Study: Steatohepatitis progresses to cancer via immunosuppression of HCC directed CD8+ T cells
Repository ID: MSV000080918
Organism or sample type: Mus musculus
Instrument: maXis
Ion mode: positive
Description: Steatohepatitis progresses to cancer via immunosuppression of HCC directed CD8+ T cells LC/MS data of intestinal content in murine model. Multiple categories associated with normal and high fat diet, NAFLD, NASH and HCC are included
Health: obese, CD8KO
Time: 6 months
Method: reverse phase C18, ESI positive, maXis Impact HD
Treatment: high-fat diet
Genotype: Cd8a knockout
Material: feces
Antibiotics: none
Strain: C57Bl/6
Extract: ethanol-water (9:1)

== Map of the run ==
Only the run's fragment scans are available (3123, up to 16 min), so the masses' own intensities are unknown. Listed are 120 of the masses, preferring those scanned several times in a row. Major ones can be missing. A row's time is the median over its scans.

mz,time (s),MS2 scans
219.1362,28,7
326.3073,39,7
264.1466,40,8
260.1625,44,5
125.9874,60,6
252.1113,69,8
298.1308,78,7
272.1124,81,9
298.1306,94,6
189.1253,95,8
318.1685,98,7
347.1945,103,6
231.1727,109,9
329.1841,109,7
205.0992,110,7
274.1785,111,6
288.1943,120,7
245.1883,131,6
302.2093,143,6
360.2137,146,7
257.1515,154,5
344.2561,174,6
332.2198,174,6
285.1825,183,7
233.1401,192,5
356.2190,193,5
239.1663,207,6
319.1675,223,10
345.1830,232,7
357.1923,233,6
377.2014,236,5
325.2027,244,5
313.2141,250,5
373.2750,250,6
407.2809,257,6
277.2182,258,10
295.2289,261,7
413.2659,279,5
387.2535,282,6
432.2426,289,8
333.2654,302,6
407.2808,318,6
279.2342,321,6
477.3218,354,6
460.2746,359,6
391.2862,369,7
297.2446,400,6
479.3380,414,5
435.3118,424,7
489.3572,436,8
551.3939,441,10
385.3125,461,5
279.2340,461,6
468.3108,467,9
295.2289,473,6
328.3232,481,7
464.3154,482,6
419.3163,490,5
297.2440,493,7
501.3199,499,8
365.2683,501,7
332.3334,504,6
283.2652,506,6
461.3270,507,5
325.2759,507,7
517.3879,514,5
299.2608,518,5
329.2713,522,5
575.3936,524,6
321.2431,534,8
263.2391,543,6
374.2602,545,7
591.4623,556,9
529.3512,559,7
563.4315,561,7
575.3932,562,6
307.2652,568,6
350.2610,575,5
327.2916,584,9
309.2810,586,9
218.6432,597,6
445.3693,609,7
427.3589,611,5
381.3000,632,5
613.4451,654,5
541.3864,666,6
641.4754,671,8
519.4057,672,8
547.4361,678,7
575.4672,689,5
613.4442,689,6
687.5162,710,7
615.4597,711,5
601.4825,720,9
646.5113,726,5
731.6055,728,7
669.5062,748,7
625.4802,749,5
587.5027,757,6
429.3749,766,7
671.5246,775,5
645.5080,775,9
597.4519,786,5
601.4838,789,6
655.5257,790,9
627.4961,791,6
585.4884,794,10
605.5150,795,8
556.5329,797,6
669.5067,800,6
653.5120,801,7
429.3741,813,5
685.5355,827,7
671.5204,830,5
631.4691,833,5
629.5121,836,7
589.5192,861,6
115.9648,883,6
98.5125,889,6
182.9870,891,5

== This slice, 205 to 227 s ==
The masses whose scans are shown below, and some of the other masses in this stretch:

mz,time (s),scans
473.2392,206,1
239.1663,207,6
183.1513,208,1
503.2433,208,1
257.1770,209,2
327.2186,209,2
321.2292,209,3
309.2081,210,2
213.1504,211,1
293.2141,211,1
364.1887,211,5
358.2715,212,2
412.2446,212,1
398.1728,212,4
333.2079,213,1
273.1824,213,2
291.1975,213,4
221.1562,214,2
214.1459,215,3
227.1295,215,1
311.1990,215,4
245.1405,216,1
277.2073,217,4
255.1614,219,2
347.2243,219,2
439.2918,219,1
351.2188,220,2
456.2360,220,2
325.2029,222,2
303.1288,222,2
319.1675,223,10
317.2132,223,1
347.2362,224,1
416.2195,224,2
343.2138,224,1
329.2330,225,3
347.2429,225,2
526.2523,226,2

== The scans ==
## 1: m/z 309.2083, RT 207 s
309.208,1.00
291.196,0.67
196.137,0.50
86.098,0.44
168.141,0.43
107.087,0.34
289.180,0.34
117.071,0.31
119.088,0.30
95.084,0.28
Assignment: Small ions: 117.071 C9H9+, 107.087 C8H11+, 86.098 C5H12N+.

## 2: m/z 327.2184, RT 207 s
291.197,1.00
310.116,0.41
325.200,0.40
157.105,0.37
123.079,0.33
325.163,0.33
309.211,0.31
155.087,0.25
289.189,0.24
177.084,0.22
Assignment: Mass differences fit 2 H2O to 291.197. Small ions: 155.087 C12H11+.

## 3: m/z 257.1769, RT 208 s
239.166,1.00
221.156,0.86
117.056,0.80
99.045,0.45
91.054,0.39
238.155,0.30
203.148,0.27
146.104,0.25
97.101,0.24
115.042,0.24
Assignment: Ion formula probably C14H25O4+.
Peak formulas, by exact mass: 239.166 C14H23O3+ loss of H2O; 221.156 C14H21O2+ loss of 2 H2O; 117.056 C5H9O3+; 99.045 C5H7O2+; 97.101 C7H13+; 91.054 C7H7+
Possible structures for C14H24O4 [M+H]+ (probability): [3,5,7-tris(hydroxymethyl)-1-adamantyl]methanol, OCC12CC3(CO)CC(CO)(C1)CC(CO)(C2)C3, p=0.19; CCCCCCCCC1OC(=O)C2OC(O)CC12, p=0.05; other, p=0.76

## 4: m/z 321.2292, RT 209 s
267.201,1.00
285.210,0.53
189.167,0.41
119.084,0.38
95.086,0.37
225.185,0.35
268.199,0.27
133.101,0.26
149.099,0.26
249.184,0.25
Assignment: Mass differences fit 2 H2O to 285.210.

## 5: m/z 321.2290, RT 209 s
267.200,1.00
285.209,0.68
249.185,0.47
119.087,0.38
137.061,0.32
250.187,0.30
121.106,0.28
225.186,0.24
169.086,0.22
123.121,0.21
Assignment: Ion formula probably C16H33O6+.

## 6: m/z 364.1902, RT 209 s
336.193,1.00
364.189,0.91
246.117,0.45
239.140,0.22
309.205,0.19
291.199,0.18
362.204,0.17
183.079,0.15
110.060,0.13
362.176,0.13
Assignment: Ion formula probably C18H26N3O5+. A better scan would help confirm this.
Peak formulas, by exact mass: 364.189 C18H26N3O5+ (precursor); 336.193 C17H26N3O4+ loss of CO; 239.140 C12H19N2O3+; 183.079 C8H11N2O3+; 110.060 C6H8NO+

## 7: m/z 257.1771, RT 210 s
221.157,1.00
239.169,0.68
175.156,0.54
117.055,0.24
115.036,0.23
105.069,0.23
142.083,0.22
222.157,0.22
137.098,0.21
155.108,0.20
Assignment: Ion formula probably C14H25O4+. Another ion of the same compound would help confirm this.

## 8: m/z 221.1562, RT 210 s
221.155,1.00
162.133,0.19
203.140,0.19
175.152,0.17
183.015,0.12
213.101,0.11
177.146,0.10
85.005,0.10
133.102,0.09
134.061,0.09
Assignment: Ion formula probably C14H21O2+. Another ion of the same compound would help confirm this.

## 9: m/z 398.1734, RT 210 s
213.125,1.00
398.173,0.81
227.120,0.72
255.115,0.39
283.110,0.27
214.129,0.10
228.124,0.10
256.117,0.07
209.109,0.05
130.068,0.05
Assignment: Ion C21H24N3O5+, likely [M+H]+ of C21H23N3O5; structure open.
Peak formulas, by exact mass: 398.173 C21H24N3O5+ (precursor); 283.110 C16H15N2O3+; 255.115 C15H15N2O2+; 227.120 C14H15N2O+; 213.125 C10H17N2O3+; 209.109 C14H13N2+
Possible structures for C21H23N3O5 [M+H]+ (probability): O=C(Cc1c[nH]c2ccccc12)C(=O)N1CCCC1C(=O)N1CCCC1C(=O)O (in silico), p=0.21; other, p=0.79

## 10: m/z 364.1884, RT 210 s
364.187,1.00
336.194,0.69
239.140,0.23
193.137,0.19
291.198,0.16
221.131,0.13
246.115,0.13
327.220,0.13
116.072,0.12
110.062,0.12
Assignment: Ion formula C18H26N3O5+; adduct and structure open. A better scan would help confirm this.
Peak formulas, by exact mass: 364.187 C18H26N3O5+ (precursor); 336.194 C17H26N3O4+ loss of CO; 246.115 C14H16NO3+; 239.140 C12H19N2O3+; 221.131 C12H17N2O2+; 116.072 C5H10NO2+; 110.062 C6H8NO+

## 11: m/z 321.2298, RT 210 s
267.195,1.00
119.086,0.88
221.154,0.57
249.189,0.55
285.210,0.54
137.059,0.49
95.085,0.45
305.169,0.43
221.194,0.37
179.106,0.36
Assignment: Mass differences fit 2 H2O to 285.210. Ranked ion formulas (unconfirmed): C16H33O6+ 0.31.

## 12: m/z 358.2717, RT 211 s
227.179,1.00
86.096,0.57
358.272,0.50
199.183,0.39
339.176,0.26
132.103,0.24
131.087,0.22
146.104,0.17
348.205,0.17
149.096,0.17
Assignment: Ion formula probably C18H36N3O4+. A better scan would help confirm this.
Peak formulas, by exact mass: 358.272 C18H36N3O4+ (precursor); 199.183 C11H23N2O+; 149.096 C10H13O+; 132.103 C6H14NO2+; 131.087 C10H11+; 86.096 C5H12N+
Possible structures for C18H35N3O4 [M+H]+ (probability): Leu-leu-leu, CC(C)CC(N)C(=O)NC(CC(C)C)C(=O)NC(CC(C)C)C(=O)O, p=0.10; Ile-Ile-Ile, CCC(C)C(N)C(=O)NC(C(=O)NC(C(=O)O)C(C)CC)C(C)CC, p=0.08; Ile-Leu-Leu, CCC(C)C(N)C(=O)NC(CC(C)C)C(=O)NC(CC(C)C)C(=O)O, p=0.07; Leu-Ile-Ile, CCC(C)C(NC(=O)C(NC(=O)C(N)CC(C)C)C(C)CC)C(=O)O, p=0.05; Ile-Ile-Leu, CCC(C)C(N)C(=O)NC(C(=O)NC(CC(C)C)C(=O)O)C(C)CC, p=0.05; other, p=0.65

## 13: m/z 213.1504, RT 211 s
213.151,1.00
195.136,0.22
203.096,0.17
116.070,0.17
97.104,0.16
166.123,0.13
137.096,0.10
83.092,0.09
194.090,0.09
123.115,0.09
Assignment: Ion formula probably C12H21O3+. A better scan would help confirm this.

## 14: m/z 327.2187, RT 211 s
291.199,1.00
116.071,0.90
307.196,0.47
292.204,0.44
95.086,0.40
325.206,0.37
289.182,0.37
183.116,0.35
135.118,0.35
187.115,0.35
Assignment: Mass differences fit 2 H2O to 291.199. Small ions: 135.118 C10H15+, 116.071 C5H10NO2+.

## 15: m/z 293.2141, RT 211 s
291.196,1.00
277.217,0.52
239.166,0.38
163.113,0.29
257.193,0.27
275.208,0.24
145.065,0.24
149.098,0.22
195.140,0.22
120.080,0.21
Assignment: Mass differences fit 2 H2O to 257.193. Ranked ion formulas (unconfirmed): C18H29O3+ 0.39.

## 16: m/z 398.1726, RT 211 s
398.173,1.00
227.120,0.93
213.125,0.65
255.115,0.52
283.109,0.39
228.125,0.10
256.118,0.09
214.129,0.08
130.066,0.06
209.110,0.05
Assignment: Ion C21H24N3O5+, likely [M+H]+ of C21H23N3O5; structure open.
Peak formulas, by exact mass: 398.173 C21H24N3O5+ (precursor); 283.109 C16H15N2O3+; 255.115 C15H15N2O2+; 227.120 C14H15N2O+; 213.125 C10H17N2O3+; 209.110 C14H13N2+; 130.066 C9H8N+
Possible structures for C21H23N3O5 [M+H]+ (probability): O=C(Cc1c[nH]c2ccccc12)C(=O)N1CCCC1C(=O)N1CCCC1C(=O)O (in silico), p=0.21; other, p=0.79

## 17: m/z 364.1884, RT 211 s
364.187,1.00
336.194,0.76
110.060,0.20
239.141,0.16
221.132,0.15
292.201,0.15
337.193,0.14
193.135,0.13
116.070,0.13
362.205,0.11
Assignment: Ion formula C18H26N3O5+; adduct and structure open. A better scan would help confirm this.
Peak formulas, by exact mass: 364.187 C18H26N3O5+ (precursor); 336.194 C17H26N3O4+ loss of CO; 239.141 C12H19N2O3+; 221.132 C17H17+; 193.135 C11H17N2O+; 116.070 C5H10NO2+; 110.060 C6H8NO+

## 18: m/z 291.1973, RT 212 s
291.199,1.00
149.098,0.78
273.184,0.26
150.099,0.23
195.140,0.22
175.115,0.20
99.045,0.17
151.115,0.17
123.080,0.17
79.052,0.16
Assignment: Ion formula C18H27O3+; adduct and structure open.

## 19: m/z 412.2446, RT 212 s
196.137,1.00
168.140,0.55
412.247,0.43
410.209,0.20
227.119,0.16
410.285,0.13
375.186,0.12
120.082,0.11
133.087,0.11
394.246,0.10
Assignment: Ion formula probably C20H34N3O6+. A better scan would help confirm this.

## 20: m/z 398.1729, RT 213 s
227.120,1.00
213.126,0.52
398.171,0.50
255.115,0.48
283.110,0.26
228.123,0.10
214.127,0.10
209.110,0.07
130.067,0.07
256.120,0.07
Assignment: Ion C21H24N3O5+, likely [M+H]+ of C21H23N3O5; structure open.
Peak formulas, by exact mass: 398.171 C21H24N3O5+ (precursor); 283.110 C16H15N2O3+; 255.115 C15H15N2O2+; 227.120 C14H15N2O+; 213.126 C10H17N2O3+; 209.110 C14H13N2+; 130.067 C9H8N+
Possible structures for C21H23N3O5 [M+H]+ (probability): O=C(Cc1c[nH]c2ccccc12)C(=O)N1CCCC1C(=O)N1CCCC1C(=O)O (in silico), p=0.21; other, p=0.79

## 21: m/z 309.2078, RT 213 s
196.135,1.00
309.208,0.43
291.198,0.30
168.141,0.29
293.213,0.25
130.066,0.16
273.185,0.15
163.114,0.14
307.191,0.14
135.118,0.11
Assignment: Ion formula probably C18H29O4+.

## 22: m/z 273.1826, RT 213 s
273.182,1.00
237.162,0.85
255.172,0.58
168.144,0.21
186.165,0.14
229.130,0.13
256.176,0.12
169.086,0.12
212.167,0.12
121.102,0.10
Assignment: Mass differences fit H2O to 255.172, 2 H2O to 237.162. Ranked ion formulas (unconfirmed): C13H25N2O4+ 0.89. The first would be C13H24N2O4 as [M+H]+. Assuming C13H25N2O4+: assigned ions: 255.172 C13H23N2O3+, 237.162 C13H21N2O2+, 212.167 C12H22NO2+, 169.086 C9H13O3+, 121.102 C9H13+.

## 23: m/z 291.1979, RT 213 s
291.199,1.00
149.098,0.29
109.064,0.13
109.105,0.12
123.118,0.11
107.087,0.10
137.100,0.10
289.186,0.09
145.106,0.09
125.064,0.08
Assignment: Small ions: 123.118 C9H15+, 107.087 C8H11+.

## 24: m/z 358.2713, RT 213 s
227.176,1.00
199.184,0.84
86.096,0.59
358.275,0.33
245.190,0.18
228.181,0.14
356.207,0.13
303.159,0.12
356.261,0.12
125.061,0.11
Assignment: Ion formula probably C18H36N3O4+.
Peak formulas, by exact mass: 358.275 C18H36N3O4+ (precursor); 227.176 C12H23N2O2+; 125.061 C7H9O2+; 86.096 C5H12N+
Possible structures for C18H35N3O4 [M+H]+ (probability): Leu-leu-leu, CC(C)CC(N)C(=O)NC(CC(C)C)C(=O)NC(CC(C)C)C(=O)O, p=0.13; Ile-Ile-Ile, CCC(C)C(N)C(=O)NC(C(=O)NC(C(=O)O)C(C)CC)C(C)CC, p=0.08; Ile-Ile-Leu, CCC(C)C(N)C(=O)NC(C(=O)NC(CC(C)C)C(=O)O)C(C)CC, p=0.05; Leu-Ile-Ile, CCC(C)C(NC(=O)C(NC(=O)C(N)CC(C)C)C(C)CC)C(=O)O, p=0.05; Ile-Leu-Ile, CCC(C)C(N)C(=O)NC(CC(C)C)C(=O)NC(C(=O)O)C(C)CC, p=0.05; other, p=0.64

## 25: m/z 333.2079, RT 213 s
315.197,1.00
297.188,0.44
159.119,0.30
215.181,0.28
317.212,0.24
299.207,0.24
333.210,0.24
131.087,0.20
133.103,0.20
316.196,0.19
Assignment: Ion C20H29O4+, likely [M+H]+ of C20H28O4; structure open.
Peak formulas, by exact mass: 333.210 C20H29O4+ (precursor); 315.197 C20H27O3+ loss of H2O; 297.188 C20H25O2+ loss of 2 H2O; 215.181 C16H23+; 159.119 C12H15+; 133.103 C10H13+; 131.087 C10H11+

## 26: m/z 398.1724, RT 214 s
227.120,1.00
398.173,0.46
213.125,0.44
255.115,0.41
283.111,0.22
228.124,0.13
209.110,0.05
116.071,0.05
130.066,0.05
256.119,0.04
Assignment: Ion C21H24N3O5+, likely [M+H]+ of C21H23N3O5; structure open.
Peak formulas, by exact mass: 398.173 C21H24N3O5+ (precursor); 283.111 C16H15N2O3+; 255.115 C15H15N2O2+; 227.120 C14H15N2O+; 213.125 C10H17N2O3+; 209.110 C14H13N2+; 130.066 C9H8N+; 116.071 C5H10NO2+
Possible structures for C21H23N3O5 [M+H]+ (probability): O=C(Cc1c[nH]c2ccccc12)C(=O)N1CCCC1C(=O)N1CCCC1C(=O)O (in silico), p=0.21; other, p=0.79

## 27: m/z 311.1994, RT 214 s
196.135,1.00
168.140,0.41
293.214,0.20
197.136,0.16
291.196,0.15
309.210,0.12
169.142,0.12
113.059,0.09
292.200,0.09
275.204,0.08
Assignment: Ion C16H27N2O4+, likely [M+H]+ of C16H26N2O4; structure open. Likely class: Carboxylic acids and derivatives.
Peak formulas, by exact mass: 196.135 C11H18NO2+; 168.140 C10H18NO+; 113.059 C6H9O2+
Possible structures for C16H26N2O4 [M+H]+ (probability): CC(C)(C)CC(=O)N1CCCC1C(=O)N1CCC(C(=O)O)C1, p=0.13; CCCCCC(=O)N1CCCC1C(=O)N1CCCC1C(=O)O (in silico), p=0.06; other, p=0.81

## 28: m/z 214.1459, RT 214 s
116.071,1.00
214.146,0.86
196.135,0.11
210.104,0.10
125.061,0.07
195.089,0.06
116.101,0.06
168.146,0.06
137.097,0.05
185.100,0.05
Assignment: Ion C11H20NO3+, likely [M+H]+ of C11H19NO3; structure open.
Peak formulas, by exact mass: 214.146 C11H20NO3+ (precursor); 196.135 C11H18NO2+ loss of H2O; 137.097 C9H13O+ loss of C2H7NO2; 125.061 C7H9O2+ loss of C4H11NO; 116.071 C5H10NO2+ loss of C6H10O

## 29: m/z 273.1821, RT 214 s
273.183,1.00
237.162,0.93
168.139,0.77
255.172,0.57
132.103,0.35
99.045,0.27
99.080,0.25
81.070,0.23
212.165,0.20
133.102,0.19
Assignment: Ion formula probably C13H25N2O4+.
Peak formulas, by exact mass: 273.183 C13H25N2O4+ (precursor); 255.172 C13H23N2O3+ loss of H2O; 237.162 C13H21N2O2+ loss of 2 H2O; 212.165 C12H22NO2+ loss of CH3NO2; 168.139 C10H18NO+; 133.102 C10H13+; 132.103 C6H14NO2+; 99.080 C6H11O+; 99.045 C5H7O2+; 81.070 C6H9+

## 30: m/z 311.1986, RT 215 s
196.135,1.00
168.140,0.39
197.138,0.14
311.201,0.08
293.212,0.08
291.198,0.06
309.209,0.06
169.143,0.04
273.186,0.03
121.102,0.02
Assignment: Ion C16H27N2O4+, likely [M+H]+ of C16H26N2O4; structure open. Likely class: Carboxylic acids and derivatives.
Peak formulas, by exact mass: 311.201 C16H27N2O4+ (precursor); 196.135 C11H18NO2+; 168.140 C10H18NO+
Possible structures for C16H26N2O4 [M+H]+ (probability): CC(C)(C)CC(=O)N1CCCC1C(=O)N1CCC(C(=O)O)C1, p=0.13; CCCCCC(=O)N1CCCC1C(=O)N1CCCC1C(=O)O (in silico), p=0.06; other, p=0.81

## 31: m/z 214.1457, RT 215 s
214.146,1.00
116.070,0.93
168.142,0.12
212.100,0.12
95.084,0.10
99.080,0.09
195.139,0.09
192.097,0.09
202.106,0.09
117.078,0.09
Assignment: Ion C11H20NO3+, likely [M+H]+ of C11H19NO3; structure open. Likely class: Carboxylic acids and derivatives.
Peak formulas, by exact mass: 214.146 C11H20NO3+ (precursor); 116.070 C5H10NO2+ loss of C6H10O; 99.080 C6H11O+

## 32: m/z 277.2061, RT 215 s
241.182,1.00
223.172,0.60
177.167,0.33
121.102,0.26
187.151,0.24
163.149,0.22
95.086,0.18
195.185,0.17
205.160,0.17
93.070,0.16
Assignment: Unknown.

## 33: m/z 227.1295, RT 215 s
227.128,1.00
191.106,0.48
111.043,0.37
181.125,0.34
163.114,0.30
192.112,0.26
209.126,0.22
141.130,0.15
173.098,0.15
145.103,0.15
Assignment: Mass differences fit CH2O2 to 181.125, 3 H2O to 173.098, CH2O2 + H2O to 163.114, C3H2O3 to 141.130.

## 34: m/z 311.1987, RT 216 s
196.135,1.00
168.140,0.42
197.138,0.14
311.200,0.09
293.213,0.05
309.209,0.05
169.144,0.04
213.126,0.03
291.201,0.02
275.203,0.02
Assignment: Ion C16H27N2O4+, likely [M+H]+ of C16H26N2O4; structure open. Likely class: Carboxylic acids and derivatives.
Peak formulas, by exact mass: 311.200 C16H27N2O4+ (precursor); 196.135 C11H18NO2+; 168.140 C10H18NO+
Possible structures for C16H26N2O4 [M+H]+ (probability): CC(C)(C)CC(=O)N1CCCC1C(=O)N1CCC(C(=O)O)C1, p=0.13; CCCCCC(=O)N1CCCC1C(=O)N1CCCC1C(=O)O (in silico), p=0.06; other, p=0.81

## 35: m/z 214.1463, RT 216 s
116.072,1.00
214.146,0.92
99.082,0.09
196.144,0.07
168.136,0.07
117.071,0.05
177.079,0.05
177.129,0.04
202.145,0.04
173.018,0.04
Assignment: Ion C11H20NO3+, likely [M+H]+ of C11H19NO3; structure open. A better scan would help confirm this.
Peak formulas, by exact mass: 214.146 C11H20NO3+ (precursor); 117.071 C9H9+; 116.072 C5H10NO2+ loss of C6H10O; 99.082 C6H11O+

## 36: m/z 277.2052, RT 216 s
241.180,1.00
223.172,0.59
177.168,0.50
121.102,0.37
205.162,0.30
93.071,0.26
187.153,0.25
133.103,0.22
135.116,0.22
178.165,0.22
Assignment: Mass differences fit 3 H2O to 223.172.

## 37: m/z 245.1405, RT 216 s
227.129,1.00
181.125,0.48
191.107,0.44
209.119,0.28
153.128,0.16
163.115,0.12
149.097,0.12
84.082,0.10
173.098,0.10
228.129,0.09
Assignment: Ion formula probably C12H21O5+.
Peak formulas, by exact mass: 227.129 C12H19O4+ loss of H2O; 209.119 C12H17O3+ loss of 2 H2O; 191.107 C12H15O2+ loss of 3 H2O; 173.098 C12H13O+; 153.128 C10H17O+ loss of C2H4O4; 149.097 C10H13O+

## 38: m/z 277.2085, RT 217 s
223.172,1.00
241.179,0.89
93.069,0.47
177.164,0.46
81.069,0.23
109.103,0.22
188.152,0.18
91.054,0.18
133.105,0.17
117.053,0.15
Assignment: No annotation.

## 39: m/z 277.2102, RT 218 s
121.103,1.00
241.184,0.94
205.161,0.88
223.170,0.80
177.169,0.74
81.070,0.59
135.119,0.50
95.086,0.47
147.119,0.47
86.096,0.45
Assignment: Small ions: 86.096 C5H12N+.

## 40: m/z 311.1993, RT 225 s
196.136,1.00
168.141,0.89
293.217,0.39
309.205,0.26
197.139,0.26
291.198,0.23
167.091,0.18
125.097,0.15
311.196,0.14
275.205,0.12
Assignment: Ion C16H27N2O4+, likely [M+H]+ of C16H26N2O4; structure open. A better scan would help confirm this.
Peak formulas, by exact mass: 311.196 C16H27N2O4+ (precursor); 196.136 C11H18NO2+; 168.141 C10H18NO+; 125.097 C8H13O+

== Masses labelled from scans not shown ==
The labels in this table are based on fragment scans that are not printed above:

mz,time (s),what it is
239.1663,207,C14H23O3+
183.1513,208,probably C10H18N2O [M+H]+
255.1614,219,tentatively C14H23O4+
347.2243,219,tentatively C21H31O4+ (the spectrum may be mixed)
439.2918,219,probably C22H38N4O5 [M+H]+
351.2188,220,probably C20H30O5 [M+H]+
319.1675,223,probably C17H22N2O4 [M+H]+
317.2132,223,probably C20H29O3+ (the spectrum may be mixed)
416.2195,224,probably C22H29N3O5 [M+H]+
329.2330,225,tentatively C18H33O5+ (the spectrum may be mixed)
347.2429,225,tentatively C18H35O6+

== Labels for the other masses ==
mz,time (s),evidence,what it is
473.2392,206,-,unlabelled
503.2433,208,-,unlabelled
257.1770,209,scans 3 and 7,tentatively C14H25O4+
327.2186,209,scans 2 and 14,unlabelled
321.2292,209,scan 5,tentatively C16H33O6+
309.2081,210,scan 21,tentatively C18H29O4+
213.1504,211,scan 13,tentatively C12H21O3+
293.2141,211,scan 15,unlabelled
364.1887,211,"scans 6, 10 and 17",tentatively C18H26N3O5+
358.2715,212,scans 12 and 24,tentatively C18H36N3O4+
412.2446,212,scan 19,tentatively C20H34N3O6+
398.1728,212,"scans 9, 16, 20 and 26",probably C21H23N3O5 [M+H]+
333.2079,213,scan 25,probably C20H28O4 [M+H]+
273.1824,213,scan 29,tentatively C13H25N2O4+
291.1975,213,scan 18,probably C18H27O3+
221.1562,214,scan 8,tentatively C14H21O2+
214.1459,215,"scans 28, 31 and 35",probably C11H19NO3 [M+H]+
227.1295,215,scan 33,unlabelled
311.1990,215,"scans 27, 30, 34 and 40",probably C16H26N2O4 [M+H]+
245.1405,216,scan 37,tentatively C12H21O5+
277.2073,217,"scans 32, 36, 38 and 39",unlabelled
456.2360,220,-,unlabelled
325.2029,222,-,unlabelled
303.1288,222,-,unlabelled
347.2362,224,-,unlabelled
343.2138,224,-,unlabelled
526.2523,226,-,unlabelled